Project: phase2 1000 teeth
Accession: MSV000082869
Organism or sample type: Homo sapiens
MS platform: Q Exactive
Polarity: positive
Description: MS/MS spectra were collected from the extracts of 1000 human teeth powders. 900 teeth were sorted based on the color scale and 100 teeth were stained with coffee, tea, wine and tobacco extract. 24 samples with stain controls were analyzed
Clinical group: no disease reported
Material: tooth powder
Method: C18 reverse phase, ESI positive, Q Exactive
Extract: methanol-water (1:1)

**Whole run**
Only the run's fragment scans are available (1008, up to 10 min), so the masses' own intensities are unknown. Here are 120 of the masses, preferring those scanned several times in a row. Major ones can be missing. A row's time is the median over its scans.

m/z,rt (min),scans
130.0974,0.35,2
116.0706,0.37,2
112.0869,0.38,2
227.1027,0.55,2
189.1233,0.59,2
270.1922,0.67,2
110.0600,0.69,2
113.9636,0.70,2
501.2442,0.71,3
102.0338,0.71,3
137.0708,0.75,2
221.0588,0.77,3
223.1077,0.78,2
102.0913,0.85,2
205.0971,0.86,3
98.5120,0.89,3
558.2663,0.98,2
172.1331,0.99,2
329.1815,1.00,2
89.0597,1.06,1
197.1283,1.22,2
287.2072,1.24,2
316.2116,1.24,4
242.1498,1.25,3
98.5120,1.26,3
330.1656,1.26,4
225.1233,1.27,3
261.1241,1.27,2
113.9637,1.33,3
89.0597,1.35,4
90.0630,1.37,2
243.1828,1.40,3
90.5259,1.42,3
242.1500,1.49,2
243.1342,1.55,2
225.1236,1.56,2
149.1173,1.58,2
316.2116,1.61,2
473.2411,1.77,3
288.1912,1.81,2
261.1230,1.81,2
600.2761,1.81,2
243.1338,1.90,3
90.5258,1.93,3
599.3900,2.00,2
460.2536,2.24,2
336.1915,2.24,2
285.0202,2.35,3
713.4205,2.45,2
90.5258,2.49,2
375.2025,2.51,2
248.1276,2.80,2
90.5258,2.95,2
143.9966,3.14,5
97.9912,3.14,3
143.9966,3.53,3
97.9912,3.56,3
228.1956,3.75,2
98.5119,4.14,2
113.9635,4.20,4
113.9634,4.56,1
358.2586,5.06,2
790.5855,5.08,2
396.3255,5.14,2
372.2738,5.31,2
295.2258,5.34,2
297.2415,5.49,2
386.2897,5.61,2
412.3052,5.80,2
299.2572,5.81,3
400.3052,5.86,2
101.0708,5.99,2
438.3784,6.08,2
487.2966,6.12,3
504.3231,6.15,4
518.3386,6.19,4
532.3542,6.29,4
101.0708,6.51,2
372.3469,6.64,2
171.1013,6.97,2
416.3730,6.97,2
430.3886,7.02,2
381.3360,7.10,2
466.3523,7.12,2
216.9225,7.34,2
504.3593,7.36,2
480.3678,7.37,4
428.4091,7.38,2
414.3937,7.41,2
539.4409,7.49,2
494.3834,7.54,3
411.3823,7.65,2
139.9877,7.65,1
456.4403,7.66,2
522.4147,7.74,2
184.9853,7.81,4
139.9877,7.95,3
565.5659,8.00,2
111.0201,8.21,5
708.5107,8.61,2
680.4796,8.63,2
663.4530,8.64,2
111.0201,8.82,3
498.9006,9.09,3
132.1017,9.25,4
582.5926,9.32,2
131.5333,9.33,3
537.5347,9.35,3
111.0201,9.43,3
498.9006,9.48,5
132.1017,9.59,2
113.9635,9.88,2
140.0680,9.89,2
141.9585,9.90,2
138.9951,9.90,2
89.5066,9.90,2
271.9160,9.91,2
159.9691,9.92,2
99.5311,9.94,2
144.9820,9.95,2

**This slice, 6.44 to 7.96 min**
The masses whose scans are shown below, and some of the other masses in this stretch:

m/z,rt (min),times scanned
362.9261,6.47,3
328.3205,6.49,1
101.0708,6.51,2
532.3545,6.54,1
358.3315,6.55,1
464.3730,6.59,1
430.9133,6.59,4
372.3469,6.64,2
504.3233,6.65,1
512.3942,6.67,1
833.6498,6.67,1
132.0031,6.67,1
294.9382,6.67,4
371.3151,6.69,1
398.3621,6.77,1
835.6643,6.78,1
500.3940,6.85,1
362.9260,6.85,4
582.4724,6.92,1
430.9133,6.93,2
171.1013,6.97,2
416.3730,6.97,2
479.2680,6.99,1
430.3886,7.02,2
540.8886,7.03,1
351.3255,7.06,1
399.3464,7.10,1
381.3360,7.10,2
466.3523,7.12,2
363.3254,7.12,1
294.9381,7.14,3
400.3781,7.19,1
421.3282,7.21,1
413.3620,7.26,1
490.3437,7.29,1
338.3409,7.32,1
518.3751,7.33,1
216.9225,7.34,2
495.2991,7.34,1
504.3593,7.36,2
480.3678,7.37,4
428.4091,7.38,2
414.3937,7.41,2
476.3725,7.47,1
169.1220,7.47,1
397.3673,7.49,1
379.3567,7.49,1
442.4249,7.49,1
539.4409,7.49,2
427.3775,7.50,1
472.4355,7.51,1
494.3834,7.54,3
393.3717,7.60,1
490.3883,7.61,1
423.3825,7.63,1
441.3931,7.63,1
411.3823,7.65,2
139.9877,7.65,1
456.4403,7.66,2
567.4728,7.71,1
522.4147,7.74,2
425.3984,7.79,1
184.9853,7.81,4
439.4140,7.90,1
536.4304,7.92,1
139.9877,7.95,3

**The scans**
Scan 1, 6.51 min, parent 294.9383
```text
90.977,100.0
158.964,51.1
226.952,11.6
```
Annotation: Reads as salt cluster ion. (p = 0.80)

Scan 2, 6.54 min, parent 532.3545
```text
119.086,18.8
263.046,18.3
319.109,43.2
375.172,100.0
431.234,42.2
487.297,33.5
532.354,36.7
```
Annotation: Best ion formula, uncertain: C31H48NO6+. The selected precursor is its M+2 isotope peak.

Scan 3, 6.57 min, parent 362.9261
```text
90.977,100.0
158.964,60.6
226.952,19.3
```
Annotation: Reads as salt cluster ion. (p = 0.80)

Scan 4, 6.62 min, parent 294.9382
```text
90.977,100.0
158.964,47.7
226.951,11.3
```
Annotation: Reads as salt cluster ion. (p = 0.80)

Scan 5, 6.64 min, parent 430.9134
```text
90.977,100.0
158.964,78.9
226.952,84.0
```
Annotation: Reads as salt cluster ion. (p = 0.84)

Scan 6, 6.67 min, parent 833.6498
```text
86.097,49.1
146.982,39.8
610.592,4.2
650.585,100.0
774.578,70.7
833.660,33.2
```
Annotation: Ion C47H91N2NaO6P+, likely [M+Na]+ of C47H91N2O6P; structure open. (p = 0.99). Likely class: Sphingolipids.
Peak formulas, by exact mass: 86.097: C5H12N+; 146.982: C2H5NaO4P+; 774.578: C44H82NNaO6P+; 833.660: C47H91N2NaO6P+ (precursor)

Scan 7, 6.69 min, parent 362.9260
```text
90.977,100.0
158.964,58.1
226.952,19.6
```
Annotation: Reads as salt cluster ion. (p = 0.80)

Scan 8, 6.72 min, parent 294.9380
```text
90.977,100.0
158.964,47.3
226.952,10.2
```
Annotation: Reads as salt cluster ion. (p = 0.80)

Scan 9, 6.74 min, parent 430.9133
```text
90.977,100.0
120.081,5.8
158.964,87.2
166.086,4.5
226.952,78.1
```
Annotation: Reads as salt cluster ion. (p = 0.84)

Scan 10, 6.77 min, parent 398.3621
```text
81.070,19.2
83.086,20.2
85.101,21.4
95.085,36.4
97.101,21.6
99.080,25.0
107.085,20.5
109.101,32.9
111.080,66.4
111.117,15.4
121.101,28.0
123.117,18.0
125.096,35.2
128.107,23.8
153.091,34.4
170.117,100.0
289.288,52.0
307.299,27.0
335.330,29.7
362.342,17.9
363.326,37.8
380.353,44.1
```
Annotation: Ion C24H48NO3+, likely [M+H]+ of C24H47NO3; structure open. (p = 0.79).
Peak formulas, by exact mass: 81.070: C6H9+; 83.086: C6H11+; 85.101: C6H13+; 95.085: C7H11+; 97.101: C7H13+; 99.080: C6H11O+; 107.085: C8H11+; 109.101: C8H13+; 111.080: C7H11O+; 111.117: C8H15+; 121.101: C9H13+; 123.117: C9H15+; 125.096: C8H13O+; 128.107: C7H14NO+; 153.091: C9H13O2+; 170.117: C9H16NO2+; 289.288: C21H37+; 307.299: C21H39O+; 335.330: C23H43O+; 362.342: C24H44NO+; 363.326: C24H43O2+; 380.353: C24H46NO2+

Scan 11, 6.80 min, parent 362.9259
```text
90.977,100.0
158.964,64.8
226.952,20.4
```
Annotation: Reads as salt cluster ion. (p = 0.80)

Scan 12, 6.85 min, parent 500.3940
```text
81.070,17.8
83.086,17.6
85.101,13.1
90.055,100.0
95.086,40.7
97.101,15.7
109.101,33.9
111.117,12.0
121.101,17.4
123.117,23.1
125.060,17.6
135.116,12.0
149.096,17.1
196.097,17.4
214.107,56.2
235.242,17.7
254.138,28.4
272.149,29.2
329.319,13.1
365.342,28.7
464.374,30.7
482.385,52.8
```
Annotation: Ion C28H54NO6+, likely [M+H]+ of C28H53NO6; structure open. (p = 0.81).
Peak formulas, by exact mass: 81.070: C6H9+; 83.086: C6H11+; 85.101: C6H13+; 90.055: C3H8NO2+; 95.086: C7H11+; 97.101: C7H13+; 109.101: C8H13+; 111.117: C8H15+; 121.101: C9H13+; 123.117: C9H15+; 125.060: C7H9O2+; 135.116: C10H15+; 149.096: C10H13O+; 196.097: C10H14NO3+; 214.107: C10H16NO4+; 235.242: C17H31+; 254.138: C13H20NO4+; 272.149: C13H22NO5+; 365.342: C24H45O2+; 464.374: C28H50NO4+; 482.385: C28H52NO5+

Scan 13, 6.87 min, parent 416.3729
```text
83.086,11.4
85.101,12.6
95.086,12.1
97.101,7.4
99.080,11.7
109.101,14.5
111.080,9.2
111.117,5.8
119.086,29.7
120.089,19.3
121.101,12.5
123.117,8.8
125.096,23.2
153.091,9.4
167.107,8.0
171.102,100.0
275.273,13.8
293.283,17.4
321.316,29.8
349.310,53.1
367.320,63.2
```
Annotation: Ion C24H50NO4+, likely [M+NH4]+ of C24H46O4; structure open. (p = 0.99).
Peak formulas, by exact mass: 83.086: C6H11+; 85.101: C6H13+; 95.086: C7H11+; 97.101: C7H13+; 99.080: C6H11O+; 109.101: C8H13+; 111.080: C7H11O+; 111.117: C8H15+; 119.086: C9H11+; 121.101: C9H13+; 123.117: C9H15+; 125.096: C8H13O+; 153.091: C9H13O2+; 167.107: C10H15O2+; 171.102: C9H15O3+; 321.316: C22H41O+; 349.310: C23H41O2+; 367.320: C23H43O3+

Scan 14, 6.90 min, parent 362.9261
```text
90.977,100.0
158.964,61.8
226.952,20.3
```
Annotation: Reads as salt cluster ion. (p = 0.94)

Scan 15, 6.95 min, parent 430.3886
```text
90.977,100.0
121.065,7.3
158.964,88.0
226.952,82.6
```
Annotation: The ion is C25H52NO4+. This scan alone may not settle the call. Much of the strong signal is not assigned to this ion.

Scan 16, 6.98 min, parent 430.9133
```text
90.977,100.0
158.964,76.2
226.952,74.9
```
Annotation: Reads as salt cluster ion. (p = 0.84)

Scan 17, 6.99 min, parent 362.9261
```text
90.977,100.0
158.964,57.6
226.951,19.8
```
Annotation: Reads as salt cluster ion. (p = 0.80)

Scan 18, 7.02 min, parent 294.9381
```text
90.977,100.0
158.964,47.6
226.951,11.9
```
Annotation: Reads as salt cluster ion. (p = 0.80)

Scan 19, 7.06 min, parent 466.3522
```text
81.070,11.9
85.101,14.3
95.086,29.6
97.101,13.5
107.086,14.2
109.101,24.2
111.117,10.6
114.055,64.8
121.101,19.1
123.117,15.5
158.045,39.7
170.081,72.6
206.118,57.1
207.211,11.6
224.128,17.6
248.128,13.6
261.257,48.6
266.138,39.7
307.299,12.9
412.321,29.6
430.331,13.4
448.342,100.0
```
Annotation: Ion C27H48NO5+, likely [M+H]+ of C27H47NO5; structure open. (p = 0.89).
Peak formulas, by exact mass: 81.070: C6H9+; 85.101: C6H13+; 95.086: C7H11+; 97.101: C7H13+; 107.086: C8H11+; 109.101: C8H13+; 111.117: C8H15+; 114.055: C5H8NO2+; 121.101: C9H13+; 123.117: C9H15+; 158.045: C6H8NO4+; 170.081: C8H12NO3+; 206.118: C12H16NO2+; 207.211: C15H27+; 224.128: C12H18NO3+; 248.128: C14H18NO3+; 261.257: C19H33+; 266.138: C14H20NO4+; 307.299: C21H39O+; 412.321: C27H42NO2+; 430.331: C27H44NO3+; 448.342: C27H46NO4+

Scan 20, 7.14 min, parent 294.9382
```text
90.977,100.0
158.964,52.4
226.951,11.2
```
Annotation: Reads as salt cluster ion. (p = 0.80)

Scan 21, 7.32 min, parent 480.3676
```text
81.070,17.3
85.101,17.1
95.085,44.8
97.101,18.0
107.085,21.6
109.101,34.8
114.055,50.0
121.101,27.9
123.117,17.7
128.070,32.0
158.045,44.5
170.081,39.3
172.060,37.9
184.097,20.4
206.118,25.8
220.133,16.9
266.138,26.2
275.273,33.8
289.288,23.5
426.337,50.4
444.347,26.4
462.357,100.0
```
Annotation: Ion C28H50NO5+, likely [M+H]+ of C28H49NO5; structure open. (p = 0.86).
Peak formulas, by exact mass: 81.070: C6H9+; 85.101: C6H13+; 95.085: C7H11+; 97.101: C7H13+; 107.085: C8H11+; 109.101: C8H13+; 114.055: C5H8NO2+; 121.101: C9H13+; 123.117: C9H15+; 128.070: C6H10NO2+; 158.045: C6H8NO4+; 170.081: C8H12NO3+; 172.060: C7H10NO4+; 184.097: C9H14NO3+; 206.118: C12H16NO2+; 220.133: C13H18NO2+; 266.138: C14H20NO4+; 275.273: C20H35+; 289.288: C21H37+; 426.337: C28H44NO2+; 444.347: C28H46NO3+; 462.357: C28H48NO4+

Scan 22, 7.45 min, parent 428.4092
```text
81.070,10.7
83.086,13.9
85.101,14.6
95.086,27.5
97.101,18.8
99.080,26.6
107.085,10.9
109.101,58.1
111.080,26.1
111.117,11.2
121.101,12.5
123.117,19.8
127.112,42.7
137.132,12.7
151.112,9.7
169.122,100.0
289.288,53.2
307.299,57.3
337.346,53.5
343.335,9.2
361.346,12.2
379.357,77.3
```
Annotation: Ion C26H54NO3+, likely [M+NH4]+ of C26H50O3; structure open. (p = 0.98).
Peak formulas, by exact mass: 81.070: C6H9+; 83.086: C6H11+; 85.101: C6H13+; 95.086: C7H11+; 97.101: C7H13+; 99.080: C6H11O+; 107.085: C8H11+; 109.101: C8H13+; 111.080: C7H11O+; 111.117: C8H15+; 121.101: C9H13+; 123.117: C9H15+; 127.112: C8H15O+; 137.132: C10H17+; 151.112: C10H15O+; 169.122: C10H17O2+; 337.346: C23H45O+; 343.335: C25H43+; 361.346: C25H45O+; 379.357: C25H47O2+

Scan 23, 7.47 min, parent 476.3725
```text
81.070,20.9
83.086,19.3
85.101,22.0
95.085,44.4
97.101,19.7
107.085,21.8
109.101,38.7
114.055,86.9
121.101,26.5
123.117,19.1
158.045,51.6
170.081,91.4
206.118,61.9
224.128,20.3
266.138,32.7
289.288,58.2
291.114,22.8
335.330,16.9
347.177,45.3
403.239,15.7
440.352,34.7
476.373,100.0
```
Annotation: The ion is C29H50NO4+. (p = 0.99).
Peak formulas, by exact mass: 81.070: C6H9+; 83.086: C6H11+; 85.101: C6H13+; 95.085: C7H11+; 97.101: C7H13+; 107.085: C8H11+; 109.101: C8H13+; 114.055: C5H8NO2+; 121.101: C9H13+; 123.117: C9H15+; 158.045: C6H8NO4+; 170.081: C8H12NO3+; 206.118: C12H16NO2+; 224.128: C12H18NO3+; 266.138: C14H20NO4+; 289.288: C21H37+; 335.330: C23H43O+; 440.352: C29H46NO2+; 476.373: C29H50NO4+ (precursor)

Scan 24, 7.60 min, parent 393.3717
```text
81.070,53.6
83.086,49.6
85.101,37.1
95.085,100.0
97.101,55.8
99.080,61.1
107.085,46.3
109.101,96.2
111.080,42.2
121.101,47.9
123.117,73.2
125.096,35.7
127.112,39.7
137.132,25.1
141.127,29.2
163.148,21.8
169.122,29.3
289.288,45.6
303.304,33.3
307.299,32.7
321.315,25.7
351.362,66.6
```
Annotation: The ion is C26H49O2+. (p = 0.99).
Peak formulas, by exact mass: 81.070: C6H9+; 83.086: C6H11+; 85.101: C6H13+; 95.085: C7H11+; 97.101: C7H13+; 99.080: C6H11O+; 107.085: C8H11+; 109.101: C8H13+; 111.080: C7H11O+; 121.101: C9H13+; 123.117: C9H15+; 125.096: C8H13O+; 127.112: C8H15O+; 137.132: C10H17+; 141.127: C9H17O+; 163.148: C12H19+; 169.122: C10H17O2+; 289.288: C21H37+; 303.304: C22H39+; 307.299: C21H39O+; 321.315: C22H41O+; 351.362: C24H47O+

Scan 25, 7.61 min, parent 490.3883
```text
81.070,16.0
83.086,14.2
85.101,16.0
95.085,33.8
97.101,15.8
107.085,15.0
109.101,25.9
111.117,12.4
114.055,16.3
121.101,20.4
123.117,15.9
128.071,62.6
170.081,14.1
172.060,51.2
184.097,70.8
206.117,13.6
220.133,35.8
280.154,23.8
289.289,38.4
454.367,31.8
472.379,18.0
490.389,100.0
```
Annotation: The ion is C30H52NO4+. (p = 0.98).
Peak formulas, by exact mass: 81.070: C6H9+; 83.086: C6H11+; 85.101: C6H13+; 95.085: C7H11+; 97.101: C7H13+; 107.085: C8H11+; 109.101: C8H13+; 111.117: C8H15+; 114.055: C5H8NO2+; 121.101: C9H13+; 123.117: C9H15+; 128.071: C6H10NO2+; 170.081: C8H12NO3+; 172.060: C7H10NO4+; 184.097: C9H14NO3+; 206.117: C12H16NO2+; 220.133: C13H18NO2+; 280.154: C15H22NO4+; 289.289: C21H37+; 454.367: C30H48NO2+; 472.379: C30H50NO3+; 490.389: C30H52NO4+ (precursor)

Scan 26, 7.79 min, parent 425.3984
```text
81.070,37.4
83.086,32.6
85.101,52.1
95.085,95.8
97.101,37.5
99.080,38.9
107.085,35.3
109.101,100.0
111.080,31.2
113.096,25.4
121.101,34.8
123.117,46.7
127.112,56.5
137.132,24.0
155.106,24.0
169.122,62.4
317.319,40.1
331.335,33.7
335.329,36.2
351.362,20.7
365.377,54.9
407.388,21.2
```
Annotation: Ion C27H53O3+, likely [M+H]+ of C27H52O3; structure open. (p = 0.84).
Peak formulas, by exact mass: 81.070: C6H9+; 83.086: C6H11+; 85.101: C6H13+; 95.085: C7H11+; 97.101: C7H13+; 99.080: C6H11O+; 107.085: C8H11+; 109.101: C8H13+; 111.080: C7H11O+; 113.096: C7H13O+; 121.101: C9H13+; 123.117: C9H15+; 127.112: C8H15O+; 137.132: C10H17+; 155.106: C9H15O2+; 169.122: C10H17O2+; 331.335: C24H43+; 335.329: C23H43O+; 351.362: C24H47O+; 365.377: C25H49O+; 407.388: C27H51O2+

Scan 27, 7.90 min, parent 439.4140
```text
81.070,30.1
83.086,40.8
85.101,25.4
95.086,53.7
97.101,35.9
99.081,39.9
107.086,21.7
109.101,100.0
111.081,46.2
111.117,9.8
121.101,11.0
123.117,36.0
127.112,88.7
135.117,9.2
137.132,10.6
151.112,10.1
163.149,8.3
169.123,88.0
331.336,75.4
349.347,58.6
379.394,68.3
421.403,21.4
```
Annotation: The ion is C28H55O3+. (p = 1.00).
Peak formulas, by exact mass: 81.070: C6H9+; 83.086: C6H11+; 85.101: C6H13+; 95.086: C7H11+; 97.101: C7H13+; 99.081: C6H11O+; 107.086: C8H11+; 109.101: C8H13+; 111.081: C7H11O+; 111.117: C8H15+; 121.101: C9H13+; 123.117: C9H15+; 127.112: C8H15O+; 135.117: C10H15+; 137.132: C10H17+; 151.112: C10H15O+; 163.149: C12H19+; 169.123: C10H17O2+; 349.347: C24H45O+; 379.394: C26H51O+; 421.403: C28H53O2+

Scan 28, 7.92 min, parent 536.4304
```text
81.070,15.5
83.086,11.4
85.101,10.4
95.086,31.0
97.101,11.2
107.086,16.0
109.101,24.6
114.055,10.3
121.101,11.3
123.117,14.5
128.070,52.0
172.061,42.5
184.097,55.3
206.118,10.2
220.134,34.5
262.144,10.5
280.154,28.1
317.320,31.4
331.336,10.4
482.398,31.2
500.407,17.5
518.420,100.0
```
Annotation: Ion C32H58NO5+, likely [M+H]+ of C32H57NO5; structure open. (p = 0.74).
Peak formulas, by exact mass: 81.070: C6H9+; 83.086: C6H11+; 85.101: C6H13+; 95.086: C7H11+; 97.101: C7H13+; 107.086: C8H11+; 109.101: C8H13+; 114.055: C5H8NO2+; 121.101: C9H13+; 123.117: C9H15+; 128.070: C6H10NO2+; 172.061: C7H10NO4+; 184.097: C9H14NO3+; 206.118: C12H16NO2+; 220.134: C13H18NO2+; 262.144: C15H20NO3+; 280.154: C15H22NO4+; 317.320: C23H41+; 331.336: C24H43+; 482.398: C32H52NO2+; 518.420: C32H56NO4+

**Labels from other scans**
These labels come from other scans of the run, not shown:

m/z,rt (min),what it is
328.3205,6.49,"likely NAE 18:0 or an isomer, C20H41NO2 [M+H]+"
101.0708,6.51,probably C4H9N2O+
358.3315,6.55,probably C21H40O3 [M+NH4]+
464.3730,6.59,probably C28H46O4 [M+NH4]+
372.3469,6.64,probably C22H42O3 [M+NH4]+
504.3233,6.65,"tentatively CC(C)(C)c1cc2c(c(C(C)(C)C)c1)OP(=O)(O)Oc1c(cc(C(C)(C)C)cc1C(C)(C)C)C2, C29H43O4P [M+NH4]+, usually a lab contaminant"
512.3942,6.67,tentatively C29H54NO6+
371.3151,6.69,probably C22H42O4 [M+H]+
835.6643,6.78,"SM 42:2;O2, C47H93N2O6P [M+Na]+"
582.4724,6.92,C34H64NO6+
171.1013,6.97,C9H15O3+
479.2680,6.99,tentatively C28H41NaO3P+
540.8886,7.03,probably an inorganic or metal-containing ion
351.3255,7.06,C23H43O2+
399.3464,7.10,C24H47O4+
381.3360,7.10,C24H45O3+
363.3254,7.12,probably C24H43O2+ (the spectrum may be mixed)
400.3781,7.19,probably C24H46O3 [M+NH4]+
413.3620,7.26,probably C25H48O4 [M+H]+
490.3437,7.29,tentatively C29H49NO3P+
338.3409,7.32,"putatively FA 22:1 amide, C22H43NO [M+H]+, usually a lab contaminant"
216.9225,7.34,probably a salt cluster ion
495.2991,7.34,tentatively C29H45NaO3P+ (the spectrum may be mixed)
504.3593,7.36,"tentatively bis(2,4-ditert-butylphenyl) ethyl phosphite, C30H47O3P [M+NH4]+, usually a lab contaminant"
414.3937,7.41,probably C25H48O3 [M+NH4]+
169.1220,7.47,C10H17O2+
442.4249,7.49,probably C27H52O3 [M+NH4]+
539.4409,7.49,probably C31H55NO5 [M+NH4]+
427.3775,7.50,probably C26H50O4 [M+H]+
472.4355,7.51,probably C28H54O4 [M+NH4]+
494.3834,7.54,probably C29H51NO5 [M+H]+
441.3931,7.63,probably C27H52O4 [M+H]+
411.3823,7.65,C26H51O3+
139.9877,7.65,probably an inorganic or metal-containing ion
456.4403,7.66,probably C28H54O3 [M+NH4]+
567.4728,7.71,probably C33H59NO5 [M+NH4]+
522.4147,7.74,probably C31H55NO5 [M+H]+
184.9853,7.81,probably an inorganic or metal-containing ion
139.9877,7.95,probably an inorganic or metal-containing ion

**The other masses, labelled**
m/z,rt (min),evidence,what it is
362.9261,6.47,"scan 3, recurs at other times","probably a salt cluster ion (perhaps background, or a peak's tail)"
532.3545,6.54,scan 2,perhaps an isotope peak of C31H48NO6+
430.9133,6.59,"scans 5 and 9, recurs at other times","probably a salt cluster ion (perhaps background, or a peak's tail)"
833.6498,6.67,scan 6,probably C47H91N2O6P [M+Na]+
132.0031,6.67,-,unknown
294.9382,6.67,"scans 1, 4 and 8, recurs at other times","probably a salt cluster ion (perhaps background, or a peak's tail)"
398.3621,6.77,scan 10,probably C24H47NO3 [M+H]+
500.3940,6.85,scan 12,probably C28H53NO6 [M+H]+
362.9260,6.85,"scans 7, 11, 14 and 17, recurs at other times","probably a salt cluster ion (perhaps background, or a peak's tail)"
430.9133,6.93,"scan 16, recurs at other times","probably a salt cluster ion (perhaps background, or a peak's tail)"
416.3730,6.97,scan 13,probably C24H46O4 [M+NH4]+
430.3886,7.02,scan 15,probably C25H52NO4+ (the spectrum may be mixed)
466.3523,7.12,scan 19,probably C27H47NO5 [M+H]+
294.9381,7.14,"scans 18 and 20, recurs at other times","probably a salt cluster ion (perhaps background, or a peak's tail)"
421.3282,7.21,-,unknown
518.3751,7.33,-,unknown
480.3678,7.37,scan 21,probably C28H49NO5 [M+H]+
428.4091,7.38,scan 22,probably C26H50O3 [M+NH4]+
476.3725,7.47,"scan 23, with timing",probably [M+H-H2O]+ of the molecule that gives 494.3834 (C29H51NO5)
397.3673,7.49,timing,probably [M+H]+ of the molecule that gives 414.3937 (C25H48O3)
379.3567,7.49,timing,probably [M+H-H2O]+ of the molecule that gives 414.3937 (C25H48O3)
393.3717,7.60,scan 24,C26H49O2+
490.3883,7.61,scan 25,C30H52NO4+
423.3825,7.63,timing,probably [M+H-H2O]+ of the molecule that gives 441.3931 (C27H52O4)
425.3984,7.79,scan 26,probably C27H52O3 [M+H]+
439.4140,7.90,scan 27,C28H55O3+
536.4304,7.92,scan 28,probably C32H57NO5 [M+H]+

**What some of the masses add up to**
- At 7.41 min, 3 masses probably come from one molecule, C25H48O3: 414.3937 [M+NH4]+, 397.3673 [M+H]+ and 379.3567 [M+H-H2O]+.
- At 7.54 min, 2 masses probably come from one molecule, C29H51NO5: 494.3834 [M+H]+ and 476.3725 [M+H-H2O]+.
- At 7.63 min, 2 masses probably come from one molecule, C27H52O4: 441.3931 [M+H]+ and 423.3825 [M+H-H2O]+.